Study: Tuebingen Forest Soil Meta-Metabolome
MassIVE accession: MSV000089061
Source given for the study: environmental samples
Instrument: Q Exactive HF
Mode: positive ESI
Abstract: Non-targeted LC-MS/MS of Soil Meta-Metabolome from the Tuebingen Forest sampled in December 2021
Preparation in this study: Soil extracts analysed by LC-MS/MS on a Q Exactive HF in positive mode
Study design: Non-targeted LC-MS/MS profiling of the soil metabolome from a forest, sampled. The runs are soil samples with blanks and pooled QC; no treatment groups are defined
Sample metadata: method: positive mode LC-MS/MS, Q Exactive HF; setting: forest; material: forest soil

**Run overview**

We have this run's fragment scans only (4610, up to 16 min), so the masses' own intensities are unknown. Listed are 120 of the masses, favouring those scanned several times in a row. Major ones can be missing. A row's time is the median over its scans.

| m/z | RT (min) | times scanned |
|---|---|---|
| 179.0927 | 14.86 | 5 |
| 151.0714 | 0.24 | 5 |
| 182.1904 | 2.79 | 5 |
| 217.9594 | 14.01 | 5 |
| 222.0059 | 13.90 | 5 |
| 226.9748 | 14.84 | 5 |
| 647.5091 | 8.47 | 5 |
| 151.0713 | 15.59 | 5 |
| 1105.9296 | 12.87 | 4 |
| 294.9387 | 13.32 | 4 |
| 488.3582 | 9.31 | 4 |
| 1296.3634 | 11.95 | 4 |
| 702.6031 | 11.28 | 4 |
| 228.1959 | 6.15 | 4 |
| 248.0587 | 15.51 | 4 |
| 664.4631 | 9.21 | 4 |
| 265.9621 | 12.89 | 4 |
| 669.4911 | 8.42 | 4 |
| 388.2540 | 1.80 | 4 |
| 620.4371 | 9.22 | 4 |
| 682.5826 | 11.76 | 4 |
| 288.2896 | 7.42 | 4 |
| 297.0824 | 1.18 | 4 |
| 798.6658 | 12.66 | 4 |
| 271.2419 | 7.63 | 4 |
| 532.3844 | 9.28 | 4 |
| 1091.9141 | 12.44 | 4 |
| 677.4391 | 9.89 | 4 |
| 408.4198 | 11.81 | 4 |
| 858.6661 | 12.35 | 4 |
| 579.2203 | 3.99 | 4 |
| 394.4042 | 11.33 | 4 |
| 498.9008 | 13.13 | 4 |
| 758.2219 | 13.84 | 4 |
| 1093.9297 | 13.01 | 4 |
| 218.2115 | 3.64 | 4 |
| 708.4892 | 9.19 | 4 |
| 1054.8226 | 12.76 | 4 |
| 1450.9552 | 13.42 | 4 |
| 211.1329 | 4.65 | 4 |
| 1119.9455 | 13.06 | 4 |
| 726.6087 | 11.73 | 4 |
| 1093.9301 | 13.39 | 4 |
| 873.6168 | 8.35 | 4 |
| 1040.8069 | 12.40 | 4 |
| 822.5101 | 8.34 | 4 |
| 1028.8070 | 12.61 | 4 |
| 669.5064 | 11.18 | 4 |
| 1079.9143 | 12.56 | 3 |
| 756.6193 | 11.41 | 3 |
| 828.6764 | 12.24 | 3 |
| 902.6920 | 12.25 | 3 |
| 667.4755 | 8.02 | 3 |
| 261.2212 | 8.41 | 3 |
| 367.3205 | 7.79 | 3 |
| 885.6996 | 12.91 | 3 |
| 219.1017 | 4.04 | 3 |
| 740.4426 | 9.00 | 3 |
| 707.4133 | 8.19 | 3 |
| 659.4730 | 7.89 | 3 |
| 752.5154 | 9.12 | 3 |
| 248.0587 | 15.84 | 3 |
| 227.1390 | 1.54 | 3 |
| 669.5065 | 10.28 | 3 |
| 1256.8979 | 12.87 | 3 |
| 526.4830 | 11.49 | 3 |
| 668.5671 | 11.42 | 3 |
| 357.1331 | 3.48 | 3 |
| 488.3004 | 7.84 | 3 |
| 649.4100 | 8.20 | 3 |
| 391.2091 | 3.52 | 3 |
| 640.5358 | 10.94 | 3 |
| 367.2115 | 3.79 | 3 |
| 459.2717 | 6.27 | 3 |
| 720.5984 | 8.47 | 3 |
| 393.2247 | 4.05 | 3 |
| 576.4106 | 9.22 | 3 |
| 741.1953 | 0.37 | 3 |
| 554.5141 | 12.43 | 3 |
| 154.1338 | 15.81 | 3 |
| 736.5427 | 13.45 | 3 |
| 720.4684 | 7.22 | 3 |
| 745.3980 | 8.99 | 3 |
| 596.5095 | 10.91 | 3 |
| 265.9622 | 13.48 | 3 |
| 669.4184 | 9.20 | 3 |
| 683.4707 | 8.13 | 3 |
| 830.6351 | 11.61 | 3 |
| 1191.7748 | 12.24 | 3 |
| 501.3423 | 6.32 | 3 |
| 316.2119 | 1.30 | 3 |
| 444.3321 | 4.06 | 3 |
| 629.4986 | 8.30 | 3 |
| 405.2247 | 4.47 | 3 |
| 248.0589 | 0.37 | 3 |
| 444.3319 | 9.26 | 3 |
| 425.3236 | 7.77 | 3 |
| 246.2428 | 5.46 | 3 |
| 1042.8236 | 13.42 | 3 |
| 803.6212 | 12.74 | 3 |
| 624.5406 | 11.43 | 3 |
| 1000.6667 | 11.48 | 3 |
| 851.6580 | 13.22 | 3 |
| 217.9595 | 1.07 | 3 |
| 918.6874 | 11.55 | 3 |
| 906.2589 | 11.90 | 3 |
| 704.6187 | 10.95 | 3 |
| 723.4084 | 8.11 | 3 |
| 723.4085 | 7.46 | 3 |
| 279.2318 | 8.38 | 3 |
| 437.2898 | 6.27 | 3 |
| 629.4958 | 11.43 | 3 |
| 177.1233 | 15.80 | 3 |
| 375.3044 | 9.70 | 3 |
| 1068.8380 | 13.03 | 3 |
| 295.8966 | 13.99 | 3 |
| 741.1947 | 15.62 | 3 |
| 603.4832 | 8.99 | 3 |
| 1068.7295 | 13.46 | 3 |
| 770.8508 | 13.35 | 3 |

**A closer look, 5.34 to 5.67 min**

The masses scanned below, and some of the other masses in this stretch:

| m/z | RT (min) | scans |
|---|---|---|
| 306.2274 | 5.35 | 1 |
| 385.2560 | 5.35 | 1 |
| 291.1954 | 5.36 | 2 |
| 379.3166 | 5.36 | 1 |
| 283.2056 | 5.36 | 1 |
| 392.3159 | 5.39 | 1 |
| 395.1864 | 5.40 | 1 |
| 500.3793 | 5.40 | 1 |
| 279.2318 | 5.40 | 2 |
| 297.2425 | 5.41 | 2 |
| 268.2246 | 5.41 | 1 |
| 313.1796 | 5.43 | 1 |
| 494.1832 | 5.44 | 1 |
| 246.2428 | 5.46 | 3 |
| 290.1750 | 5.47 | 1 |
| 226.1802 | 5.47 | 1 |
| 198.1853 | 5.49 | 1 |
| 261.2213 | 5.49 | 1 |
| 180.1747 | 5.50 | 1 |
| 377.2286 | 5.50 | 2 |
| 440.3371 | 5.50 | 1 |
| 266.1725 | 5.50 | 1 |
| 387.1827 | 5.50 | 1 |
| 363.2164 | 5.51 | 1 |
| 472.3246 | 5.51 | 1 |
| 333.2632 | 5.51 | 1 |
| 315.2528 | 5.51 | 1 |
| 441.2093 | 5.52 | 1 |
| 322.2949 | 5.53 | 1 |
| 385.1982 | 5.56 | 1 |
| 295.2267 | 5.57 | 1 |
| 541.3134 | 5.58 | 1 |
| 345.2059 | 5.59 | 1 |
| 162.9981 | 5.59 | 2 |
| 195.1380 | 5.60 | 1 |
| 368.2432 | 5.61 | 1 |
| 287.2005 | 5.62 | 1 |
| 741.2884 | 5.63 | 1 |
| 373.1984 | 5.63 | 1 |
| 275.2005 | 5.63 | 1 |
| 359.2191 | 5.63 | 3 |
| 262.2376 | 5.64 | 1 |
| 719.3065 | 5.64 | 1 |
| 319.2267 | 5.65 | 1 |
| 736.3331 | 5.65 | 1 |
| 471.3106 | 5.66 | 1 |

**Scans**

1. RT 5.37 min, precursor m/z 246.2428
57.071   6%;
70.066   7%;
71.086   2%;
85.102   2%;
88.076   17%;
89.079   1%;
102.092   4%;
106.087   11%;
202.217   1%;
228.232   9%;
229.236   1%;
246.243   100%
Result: Ion formula C14H32NO2+; adduct and structure open. Confidence 1.00.
Peak assignments: 57.071 C4H9+ | 71.086 C5H11+ | 85.102 C6H13+ | 202.217 C12H28NO+ (loss of C2H4O) | 228.232 C14H30NO+ (loss of H2O) | 246.243 C14H32NO2+ (precursor)

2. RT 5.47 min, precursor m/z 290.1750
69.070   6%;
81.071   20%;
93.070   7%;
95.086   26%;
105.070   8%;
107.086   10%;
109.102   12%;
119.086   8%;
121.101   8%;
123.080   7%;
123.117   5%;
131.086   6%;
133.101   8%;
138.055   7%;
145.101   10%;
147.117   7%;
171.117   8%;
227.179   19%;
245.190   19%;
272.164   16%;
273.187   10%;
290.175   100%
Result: Ion formula C17H24NO3+; adduct and structure open. Confidence 0.96.
Peak assignments: 69.070 C5H9+ | 81.071 C6H9+ | 93.070 C7H9+ | 95.086 C7H11+ | 105.070 C8H9+ | 107.086 C8H11+ | 109.102 C8H13+ | 119.086 C9H11+ | 123.080 C8H11O+ | 131.086 C10H11+ | 138.055 C7H8NO2+ | 171.117 C13H15+ | 290.175 C17H24NO3+ (precursor)

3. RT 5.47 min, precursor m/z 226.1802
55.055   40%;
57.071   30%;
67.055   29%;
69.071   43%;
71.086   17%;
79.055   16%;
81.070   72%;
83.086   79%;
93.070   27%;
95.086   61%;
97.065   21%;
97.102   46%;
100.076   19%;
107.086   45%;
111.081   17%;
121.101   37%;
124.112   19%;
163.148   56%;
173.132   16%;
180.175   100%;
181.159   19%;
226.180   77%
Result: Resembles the [M+H-H2O]+ spectrum of FA 13:1;O2 (m/z 227.1642); the precursor differs by +HN -O. Ion formula C13H24NO2+. Suggests O replaced by NH (such as acid to amide). Treat the relationship as a lead only.
Peak assignments: 55.055 C4H7+ | 57.071 C4H9+ | 67.055 C5H7+ | 69.071 C5H9+ | 71.086 C5H11+ | 79.055 C6H7+ | 81.070 C6H9+ | 83.086 C6H11+ | 93.070 C7H9+ | 95.086 C7H11+ | 97.065 C6H9O+ | 97.102 C7H13+ | 100.076 C5H10NO+ | 107.086 C8H11+ | 111.081 C7H11O+ | 124.112 C8H14N+ | 163.148 C12H19+ (loss of CH5NO2) | 180.175 C12H22N+ (loss of CH2O2) | 181.159 C12H21O+ (loss of CH3NO) | 226.180 C13H24NO2+ (precursor)

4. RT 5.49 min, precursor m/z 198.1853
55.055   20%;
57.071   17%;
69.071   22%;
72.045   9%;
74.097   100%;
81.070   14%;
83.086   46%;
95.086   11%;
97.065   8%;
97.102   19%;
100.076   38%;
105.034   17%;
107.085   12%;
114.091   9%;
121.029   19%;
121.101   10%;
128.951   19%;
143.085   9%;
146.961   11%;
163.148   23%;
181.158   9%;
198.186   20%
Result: Ion formula C12H24NO+; adduct and structure open. Confidence 1.00.
Peak assignments: 55.055 C4H7+ | 57.071 C4H9+ | 69.071 C5H9+ | 72.045 C3H6NO+ | 74.097 C4H12N+ | 81.070 C6H9+ | 83.086 C6H11+ | 95.086 C7H11+ | 97.065 C6H9O+ | 97.102 C7H13+ | 100.076 C5H10NO+ (loss of C7H14) | 107.085 C8H11+ | 114.091 C6H12NO+ (loss of C6H12) | 163.148 C12H19+ (loss of H2O + NH3) | 181.158 C12H21O+ (loss of NH3) | 198.186 C12H24NO+ (precursor)

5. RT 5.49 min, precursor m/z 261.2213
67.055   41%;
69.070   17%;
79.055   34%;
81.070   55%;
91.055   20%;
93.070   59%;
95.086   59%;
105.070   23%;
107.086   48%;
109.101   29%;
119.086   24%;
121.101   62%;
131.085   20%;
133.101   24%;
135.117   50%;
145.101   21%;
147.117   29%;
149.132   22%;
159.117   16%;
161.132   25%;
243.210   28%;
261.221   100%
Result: Ion formula C18H29O+; adduct and structure open. Confidence 1.00.
Peak assignments: 67.055 C5H7+ | 69.070 C5H9+ | 79.055 C6H7+ | 81.070 C6H9+ | 91.055 C7H7+ | 93.070 C7H9+ | 95.086 C7H11+ | 105.070 C8H9+ | 107.086 C8H11+ | 109.101 C8H13+ | 119.086 C9H11+ | 131.085 C10H11+ | 149.132 C11H17+ | 161.132 C12H17+ | 243.210 C18H27+ (loss of H2O) | 261.221 C18H29O+ (precursor)

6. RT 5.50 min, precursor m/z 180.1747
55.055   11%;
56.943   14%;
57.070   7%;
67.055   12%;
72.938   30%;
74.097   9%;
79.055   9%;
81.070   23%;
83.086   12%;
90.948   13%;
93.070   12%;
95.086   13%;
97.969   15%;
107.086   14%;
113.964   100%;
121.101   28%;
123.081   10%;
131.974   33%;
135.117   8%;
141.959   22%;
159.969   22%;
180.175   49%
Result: Ion formula probably C12H22N+. Much of the strong signal is not assigned to this ion.

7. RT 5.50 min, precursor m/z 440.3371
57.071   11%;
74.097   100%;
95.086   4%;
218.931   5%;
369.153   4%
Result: Ion formula C25H46NO5+; adduct and structure open. Confidence 0.94.
Peak assignments: 57.071 C4H9+ | 95.086 C7H11+

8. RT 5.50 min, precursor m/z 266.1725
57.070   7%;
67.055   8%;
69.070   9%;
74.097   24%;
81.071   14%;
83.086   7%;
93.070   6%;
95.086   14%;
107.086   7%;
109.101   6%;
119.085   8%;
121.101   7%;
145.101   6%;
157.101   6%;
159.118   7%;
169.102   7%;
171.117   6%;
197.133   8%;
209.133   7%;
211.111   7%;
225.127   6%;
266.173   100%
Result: Ion formula C13H25NNaO3+; adduct and structure open. This ion alone may not settle the call. Confidence 0.97.
Peak assignments: 57.070 C4H9+ | 67.055 C5H7+ | 69.070 C5H9+ | 74.097 C4H12N+ | 81.071 C6H9+ | 83.086 C6H11+ | 93.070 C7H9+ | 95.086 C7H11+ | 107.086 C8H11+ | 109.101 C8H13+ | 119.085 C9H11+ | 157.101 C12H13+ | 171.117 C13H15+ | 266.173 C13H25NNaO3+ (precursor)

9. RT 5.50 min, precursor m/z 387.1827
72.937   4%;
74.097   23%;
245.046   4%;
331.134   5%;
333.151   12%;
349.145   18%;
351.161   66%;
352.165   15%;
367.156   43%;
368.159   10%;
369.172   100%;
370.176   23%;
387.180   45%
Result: Precursor loses H2O to 369.172, 2 H2O to 351.161, 3 H2O to 333.151. Candidate ion formulas, none certain: C20H24FN4O3+, score 0.98. Top candidate: [M+H]+ of C20H23FN4O3. If C20H24FN4O3+: assigned ions: 369.172 C20H22FN4O2+, 351.161 C20H20FN4O+, 333.151 C20H18FN4+, 74.097 C4H12N+.

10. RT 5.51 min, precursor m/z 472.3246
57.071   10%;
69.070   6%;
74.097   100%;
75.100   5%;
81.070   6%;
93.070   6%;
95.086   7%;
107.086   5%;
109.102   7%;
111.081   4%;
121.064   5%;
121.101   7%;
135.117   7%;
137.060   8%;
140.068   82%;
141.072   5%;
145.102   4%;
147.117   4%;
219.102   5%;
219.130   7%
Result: Fragments with one fitting formula: 109.102 C8H13+, 95.086 C7H11+, 93.070 C7H9+, 81.070 C6H9+.

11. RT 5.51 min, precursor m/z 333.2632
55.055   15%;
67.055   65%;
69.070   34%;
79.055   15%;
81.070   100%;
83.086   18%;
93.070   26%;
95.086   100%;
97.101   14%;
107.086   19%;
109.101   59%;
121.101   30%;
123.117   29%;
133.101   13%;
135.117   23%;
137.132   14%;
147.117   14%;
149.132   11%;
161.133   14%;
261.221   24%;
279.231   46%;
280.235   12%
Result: Likely formula C18H36O5 ([M+H]+, ion C18H37O5+). Confidence 0.97. Class: Fatty Acyls.
Ranked candidates for C18H36O5 [M+H]+: CCCCCC(O)C(O)CC(O)CCCCCCCCC(=O)O (in silico) 0.05 | 9,10,13-trihydroxystearic acid, CCCCCC(O)CCC(O)C(O)CCCCCCCC(=O)O 0.04 | 9,12,13-trihydroxyoctadecanoic acid, CCCCCC(O)C(O)CCC(O)CCCCCCCC(=O)O (in silico) 0.03 | none of these 0.88
Peak assignments: 55.055 C4H7+ | 67.055 C5H7+ | 69.070 C5H9+ | 79.055 C6H7+ | 81.070 C6H9+ | 83.086 C6H11+ | 93.070 C7H9+ | 95.086 C7H11+ | 97.101 C7H13+ | 107.086 C8H11+ | 109.101 C8H13+ | 137.132 C10H17+ | 149.132 C11H17+ | 161.133 C12H17+ | 261.221 C18H29O+ | 279.231 C18H31O2+ (loss of 3 H2O)

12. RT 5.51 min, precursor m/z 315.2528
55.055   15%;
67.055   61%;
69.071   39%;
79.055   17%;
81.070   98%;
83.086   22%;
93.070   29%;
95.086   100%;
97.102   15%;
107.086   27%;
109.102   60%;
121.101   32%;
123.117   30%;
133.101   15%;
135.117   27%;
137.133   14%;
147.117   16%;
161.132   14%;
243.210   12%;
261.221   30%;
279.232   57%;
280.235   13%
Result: Comes out with scan 11, and together they fit one molecule, C18H36O5, as [M+H]+ there and [M+H-H2O]+ here. So this ion is probably C18H35O4+.
Peak assignments: 55.055 C4H7+ | 67.055 C5H7+ | 69.071 C5H9+ | 79.055 C6H7+ | 81.070 C6H9+ | 83.086 C6H11+ | 93.070 C7H9+ | 95.086 C7H11+ | 97.102 C7H13+ | 107.086 C8H11+ | 109.102 C8H13+ | 137.133 C10H17+ | 161.132 C12H17+ | 243.210 C18H27+ | 261.221 C18H29O+ (loss of 3 H2O) | 279.232 C18H31O2+ (loss of 2 H2O)

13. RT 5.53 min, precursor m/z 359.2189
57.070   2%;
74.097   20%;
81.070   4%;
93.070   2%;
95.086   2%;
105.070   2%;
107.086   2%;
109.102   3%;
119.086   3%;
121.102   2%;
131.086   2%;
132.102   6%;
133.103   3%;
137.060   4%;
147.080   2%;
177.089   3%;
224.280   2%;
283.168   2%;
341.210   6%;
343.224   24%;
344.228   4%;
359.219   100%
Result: Likely formula C20H32O4 ([M+Na]+, ion C20H32NaO4+).

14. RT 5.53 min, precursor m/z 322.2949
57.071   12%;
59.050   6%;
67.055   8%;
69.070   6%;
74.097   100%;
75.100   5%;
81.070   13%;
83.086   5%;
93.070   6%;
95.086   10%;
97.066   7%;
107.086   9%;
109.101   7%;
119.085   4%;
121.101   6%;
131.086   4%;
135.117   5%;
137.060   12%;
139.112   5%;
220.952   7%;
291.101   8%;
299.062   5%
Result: Fragments with one fitting formula: 109.101 C8H13+, 107.086 C8H11+, 95.086 C7H11+, 93.070 C7H9+, 81.070 C6H9+, 74.097 C4H12N+, 69.070 C5H9+.

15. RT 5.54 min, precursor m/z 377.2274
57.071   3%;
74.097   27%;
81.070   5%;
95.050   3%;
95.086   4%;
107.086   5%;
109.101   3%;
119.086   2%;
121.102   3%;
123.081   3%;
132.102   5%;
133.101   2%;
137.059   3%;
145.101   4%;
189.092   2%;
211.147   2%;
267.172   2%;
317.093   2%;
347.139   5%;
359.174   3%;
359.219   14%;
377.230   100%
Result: Appears at about the same time as scan 11, and together they fit one molecule, C18H36O5, as [M+H]+ there and [M+2Na-H]+ here. From this scan alone: Candidate ion formulas, none certain: C17H33N2O7+, score 0.70. Top candidate: [M+H]+ of C17H32N2O7. If C17H33N2O7+: assigned product ions: 359.219 C17H31N2O6+, 189.092 C12H13O2+, 137.059 C8H9O2+, 132.102 C6H14NO2+, 123.081 C8H11O+, 119.086 C9H11+, 109.101 C8H13+, 107.086 C8H11+, 95.086 C7H11+, 95.050 C6H7O+, 81.070 C6H9+, 74.097 C4H12N+, 57.071 C4H9+.

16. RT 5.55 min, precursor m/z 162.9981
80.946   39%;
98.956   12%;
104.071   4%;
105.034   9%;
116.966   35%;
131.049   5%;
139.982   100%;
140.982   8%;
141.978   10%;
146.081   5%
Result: Likely inorganic or metal-containing ion. Confidence 0.80.

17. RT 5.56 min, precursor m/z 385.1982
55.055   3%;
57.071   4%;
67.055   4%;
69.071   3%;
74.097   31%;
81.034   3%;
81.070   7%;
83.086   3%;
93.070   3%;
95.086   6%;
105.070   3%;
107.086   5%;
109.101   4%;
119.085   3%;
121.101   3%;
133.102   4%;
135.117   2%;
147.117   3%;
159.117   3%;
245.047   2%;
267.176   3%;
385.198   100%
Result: Ion formula probably C21H30NaO5+. Confidence 0.60.
Peak assignments: 55.055 C4H7+ | 57.071 C4H9+ | 67.055 C5H7+ | 69.071 C5H9+ | 81.034 C5H5O+ | 81.070 C6H9+ | 83.086 C6H11+ | 93.070 C7H9+ | 95.086 C7H11+ | 105.070 C8H9+ | 107.086 C8H11+ | 109.101 C8H13+ | 119.085 C9H11+ | 385.198 C21H30NaO5+ (precursor)

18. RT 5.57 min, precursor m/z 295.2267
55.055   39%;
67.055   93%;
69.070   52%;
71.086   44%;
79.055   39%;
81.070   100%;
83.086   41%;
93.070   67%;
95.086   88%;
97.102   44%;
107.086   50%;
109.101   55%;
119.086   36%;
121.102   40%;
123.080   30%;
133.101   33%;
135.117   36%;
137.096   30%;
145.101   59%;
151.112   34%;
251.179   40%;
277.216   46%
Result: Ion formula C18H31O3+; adduct and structure open. Confidence 1.00.
Peak assignments: 55.055 C4H7+ | 67.055 C5H7+ | 69.070 C5H9+ | 71.086 C5H11+ | 79.055 C6H7+ | 81.070 C6H9+ | 83.086 C6H11+ | 93.070 C7H9+ | 95.086 C7H11+ | 97.102 C7H13+ | 107.086 C8H11+ | 109.101 C8H13+ | 119.086 C9H11+ | 123.080 C8H11O+ | 137.096 C9H13O+ | 151.112 C10H15O+ | 277.216 C18H29O2+ (loss of H2O)

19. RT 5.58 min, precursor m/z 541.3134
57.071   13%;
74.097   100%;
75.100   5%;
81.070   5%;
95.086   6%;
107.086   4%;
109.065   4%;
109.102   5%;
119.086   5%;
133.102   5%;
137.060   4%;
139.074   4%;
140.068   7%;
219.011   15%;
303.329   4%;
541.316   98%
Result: Ion formula probably C30H46NaO7+. Much of the strong signal is not assigned to this ion.

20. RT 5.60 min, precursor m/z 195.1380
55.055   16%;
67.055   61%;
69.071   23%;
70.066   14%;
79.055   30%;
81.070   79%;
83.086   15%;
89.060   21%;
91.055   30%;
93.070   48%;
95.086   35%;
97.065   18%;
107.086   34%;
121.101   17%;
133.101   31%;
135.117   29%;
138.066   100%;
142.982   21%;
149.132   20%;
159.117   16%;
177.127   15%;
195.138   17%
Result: Precursor loses H2O to 177.127, CH2O2 to 149.132. Fragments with one fitting formula: 138.066 C6H8N3O+, 107.086 C8H11+, 97.065 C6H9O+, 93.070 C7H9+, 91.055 C7H7+, 89.060 C4H9O2+, 83.086 C6H11+, 81.070 C6H9+, 79.055 C6H7+.

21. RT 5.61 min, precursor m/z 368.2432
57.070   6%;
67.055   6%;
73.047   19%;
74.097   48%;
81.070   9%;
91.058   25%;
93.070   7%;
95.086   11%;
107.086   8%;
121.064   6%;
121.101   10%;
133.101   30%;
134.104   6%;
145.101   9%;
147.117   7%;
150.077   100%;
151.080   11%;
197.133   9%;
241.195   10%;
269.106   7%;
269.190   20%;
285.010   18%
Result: Ion formula probably C20H34NO5+.

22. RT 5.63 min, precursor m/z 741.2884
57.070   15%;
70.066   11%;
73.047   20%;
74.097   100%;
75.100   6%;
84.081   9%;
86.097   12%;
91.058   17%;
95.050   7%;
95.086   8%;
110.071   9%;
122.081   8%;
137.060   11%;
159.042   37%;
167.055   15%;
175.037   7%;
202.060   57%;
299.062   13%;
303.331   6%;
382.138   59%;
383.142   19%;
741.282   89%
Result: Fragments with one fitting formula: 122.081 C4H12NO3+, 110.071 C5H8N3+, 95.086 C7H11+, 95.050 C6H7O+, 84.081 C5H10N+, 70.066 C4H8N+.

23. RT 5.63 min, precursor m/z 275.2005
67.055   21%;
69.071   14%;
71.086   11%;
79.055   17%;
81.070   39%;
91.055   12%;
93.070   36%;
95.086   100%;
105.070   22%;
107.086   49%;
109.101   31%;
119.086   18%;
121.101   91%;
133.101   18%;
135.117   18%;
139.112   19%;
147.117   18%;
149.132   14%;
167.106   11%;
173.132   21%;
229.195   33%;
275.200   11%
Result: Ion formula C18H27O2+; adduct and structure open. Confidence 1.00.
Peak assignments: 67.055 C5H7+ | 69.071 C5H9+ | 71.086 C5H11+ | 79.055 C6H7+ | 81.070 C6H9+ | 91.055 C7H7+ | 93.070 C7H9+ | 95.086 C7H11+ | 105.070 C8H9+ | 107.086 C8H11+ | 109.101 C8H13+ | 119.086 C9H11+ | 139.112 C9H15O+ | 149.132 C11H17+ | 167.106 C10H15O2+ | 173.132 C13H17+ | 229.195 C17H25+ (loss of CH2O2) | 275.200 C18H27O2+ (precursor)

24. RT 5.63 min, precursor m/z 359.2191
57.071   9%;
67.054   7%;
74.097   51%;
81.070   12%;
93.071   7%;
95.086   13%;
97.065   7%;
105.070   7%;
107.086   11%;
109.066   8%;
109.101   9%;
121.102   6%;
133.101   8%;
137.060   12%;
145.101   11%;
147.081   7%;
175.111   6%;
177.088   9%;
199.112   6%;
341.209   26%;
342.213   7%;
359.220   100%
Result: Likely formula C20H32O4 ([M+Na]+, ion C20H32NaO4+). Confidence 0.85.
Ranked candidates for C20H32O4 [M+Na]+: Prostaglandin A1, CCCCCC(O)C=CC1C=CC(=O)C1CCCCCCC(=O)O 0.25 | PGB1, CCCCCC(O)C=CC1=C(CCCCCCC(=O)O)C(=O)CC1 0.17 | 11-deoxy Prostaglandin E2, CCCCCC(O)C=CC1CCC(=O)C1CC=CCCCC(=O)O 0.05 | none of these 0.53
Peak assignments: 57.071 C4H9+ | 67.054 C5H7+ | 81.070 C6H9+ | 93.071 C7H9+ | 95.086 C7H11+ | 97.065 C6H9O+ | 105.070 C8H9+ | 107.086 C8H11+ | 109.066 C7H9O+ | 109.101 C8H13+ | 137.060 C8H9O2+ | 147.081 C10H11O+ | 341.209 C20H30NaO3+ (loss of H2O) | 359.220 C20H32NaO4+ (precursor)

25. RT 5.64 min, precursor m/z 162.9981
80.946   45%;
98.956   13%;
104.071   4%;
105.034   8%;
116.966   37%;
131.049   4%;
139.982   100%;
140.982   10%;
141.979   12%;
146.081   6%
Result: Likely inorganic or metal-containing ion. Confidence 0.80.

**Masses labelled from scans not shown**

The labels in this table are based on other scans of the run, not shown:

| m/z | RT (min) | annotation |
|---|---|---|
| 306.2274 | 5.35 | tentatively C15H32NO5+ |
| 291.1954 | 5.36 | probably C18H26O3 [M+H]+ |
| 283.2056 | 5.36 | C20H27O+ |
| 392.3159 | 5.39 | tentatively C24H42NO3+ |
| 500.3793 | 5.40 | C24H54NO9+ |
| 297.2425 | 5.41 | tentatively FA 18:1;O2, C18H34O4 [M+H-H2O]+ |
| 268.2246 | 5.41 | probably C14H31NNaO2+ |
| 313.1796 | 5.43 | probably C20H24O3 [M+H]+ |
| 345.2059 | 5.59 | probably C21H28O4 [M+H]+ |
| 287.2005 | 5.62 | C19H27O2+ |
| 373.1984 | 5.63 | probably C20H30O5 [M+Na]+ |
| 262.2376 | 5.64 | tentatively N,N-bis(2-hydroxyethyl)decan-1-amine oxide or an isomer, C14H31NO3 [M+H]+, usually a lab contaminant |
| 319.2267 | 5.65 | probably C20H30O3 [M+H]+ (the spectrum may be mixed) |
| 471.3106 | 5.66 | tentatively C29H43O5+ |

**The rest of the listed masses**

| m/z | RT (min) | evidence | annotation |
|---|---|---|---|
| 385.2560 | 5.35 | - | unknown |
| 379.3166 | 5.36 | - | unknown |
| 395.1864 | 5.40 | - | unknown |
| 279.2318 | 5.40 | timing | probably [M+H-2H2O]+ of the molecule that gives 297.2425 (tentatively FA 18:1;O2) |
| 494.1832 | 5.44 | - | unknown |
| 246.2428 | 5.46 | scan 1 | C14H32NO2+ |
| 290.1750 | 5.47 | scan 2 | C17H24NO3+ |
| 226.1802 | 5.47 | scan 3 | C13H24NO2+ |
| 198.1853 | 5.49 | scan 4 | C12H24NO+ |
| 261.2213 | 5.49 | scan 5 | C18H29O+ |
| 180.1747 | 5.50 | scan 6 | tentatively C12H22N+ (the spectrum may be mixed) |
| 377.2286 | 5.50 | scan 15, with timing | probably [M+2Na-H]+ of the molecule that gives 333.2632 (C18H36O5) |
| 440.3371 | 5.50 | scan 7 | C25H46NO5+ |
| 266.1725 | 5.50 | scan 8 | probably C13H25NNaO3+ |
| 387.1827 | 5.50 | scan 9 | unknown |
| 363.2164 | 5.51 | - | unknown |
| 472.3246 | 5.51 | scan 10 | unknown |
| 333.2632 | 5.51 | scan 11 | probably C18H36O5 [M+H]+ |
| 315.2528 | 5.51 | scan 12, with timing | probably [M+H-H2O]+ of the molecule that gives 333.2632 (C18H36O5) |
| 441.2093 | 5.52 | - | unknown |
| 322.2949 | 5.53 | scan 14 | unknown |
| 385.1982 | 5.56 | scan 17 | tentatively C21H30NaO5+ |
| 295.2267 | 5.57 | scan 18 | C18H31O3+ |
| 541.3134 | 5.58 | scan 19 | tentatively C30H46NaO7+ (the spectrum may be mixed) |
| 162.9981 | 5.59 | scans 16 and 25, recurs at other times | probably an inorganic or metal-containing ion (perhaps background, or a peak's tail) |
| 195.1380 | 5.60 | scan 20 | unknown |
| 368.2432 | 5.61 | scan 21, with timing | probably [M+NH4]+ of the molecule that gives 373.1984 (C20H30O5) |
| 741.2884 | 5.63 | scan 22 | unknown |
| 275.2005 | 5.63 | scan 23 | C18H27O2+ |
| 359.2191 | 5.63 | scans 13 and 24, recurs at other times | probably C20H32O4 [M+Na]+ (perhaps background, or a peak's tail) |
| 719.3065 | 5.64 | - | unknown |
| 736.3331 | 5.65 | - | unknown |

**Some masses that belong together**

- At 5.41 min, 2 masses probably come from one molecule, tentatively FA 18:1;O2 (C18H34O4): 297.2425 [M+H-H2O]+ and 279.2318 [M+H-2H2O]+.
- At 5.51 min, 3 masses probably come from one molecule, C18H36O5: 333.2632 [M+H]+, 315.2528 [M+H-H2O]+ and 377.2286 [M+2Na-H]+.
- At 5.63 min, 2 masses probably come from one molecule, C20H30O5: 373.1984 [M+Na]+ and 368.2432 [M+NH4]+.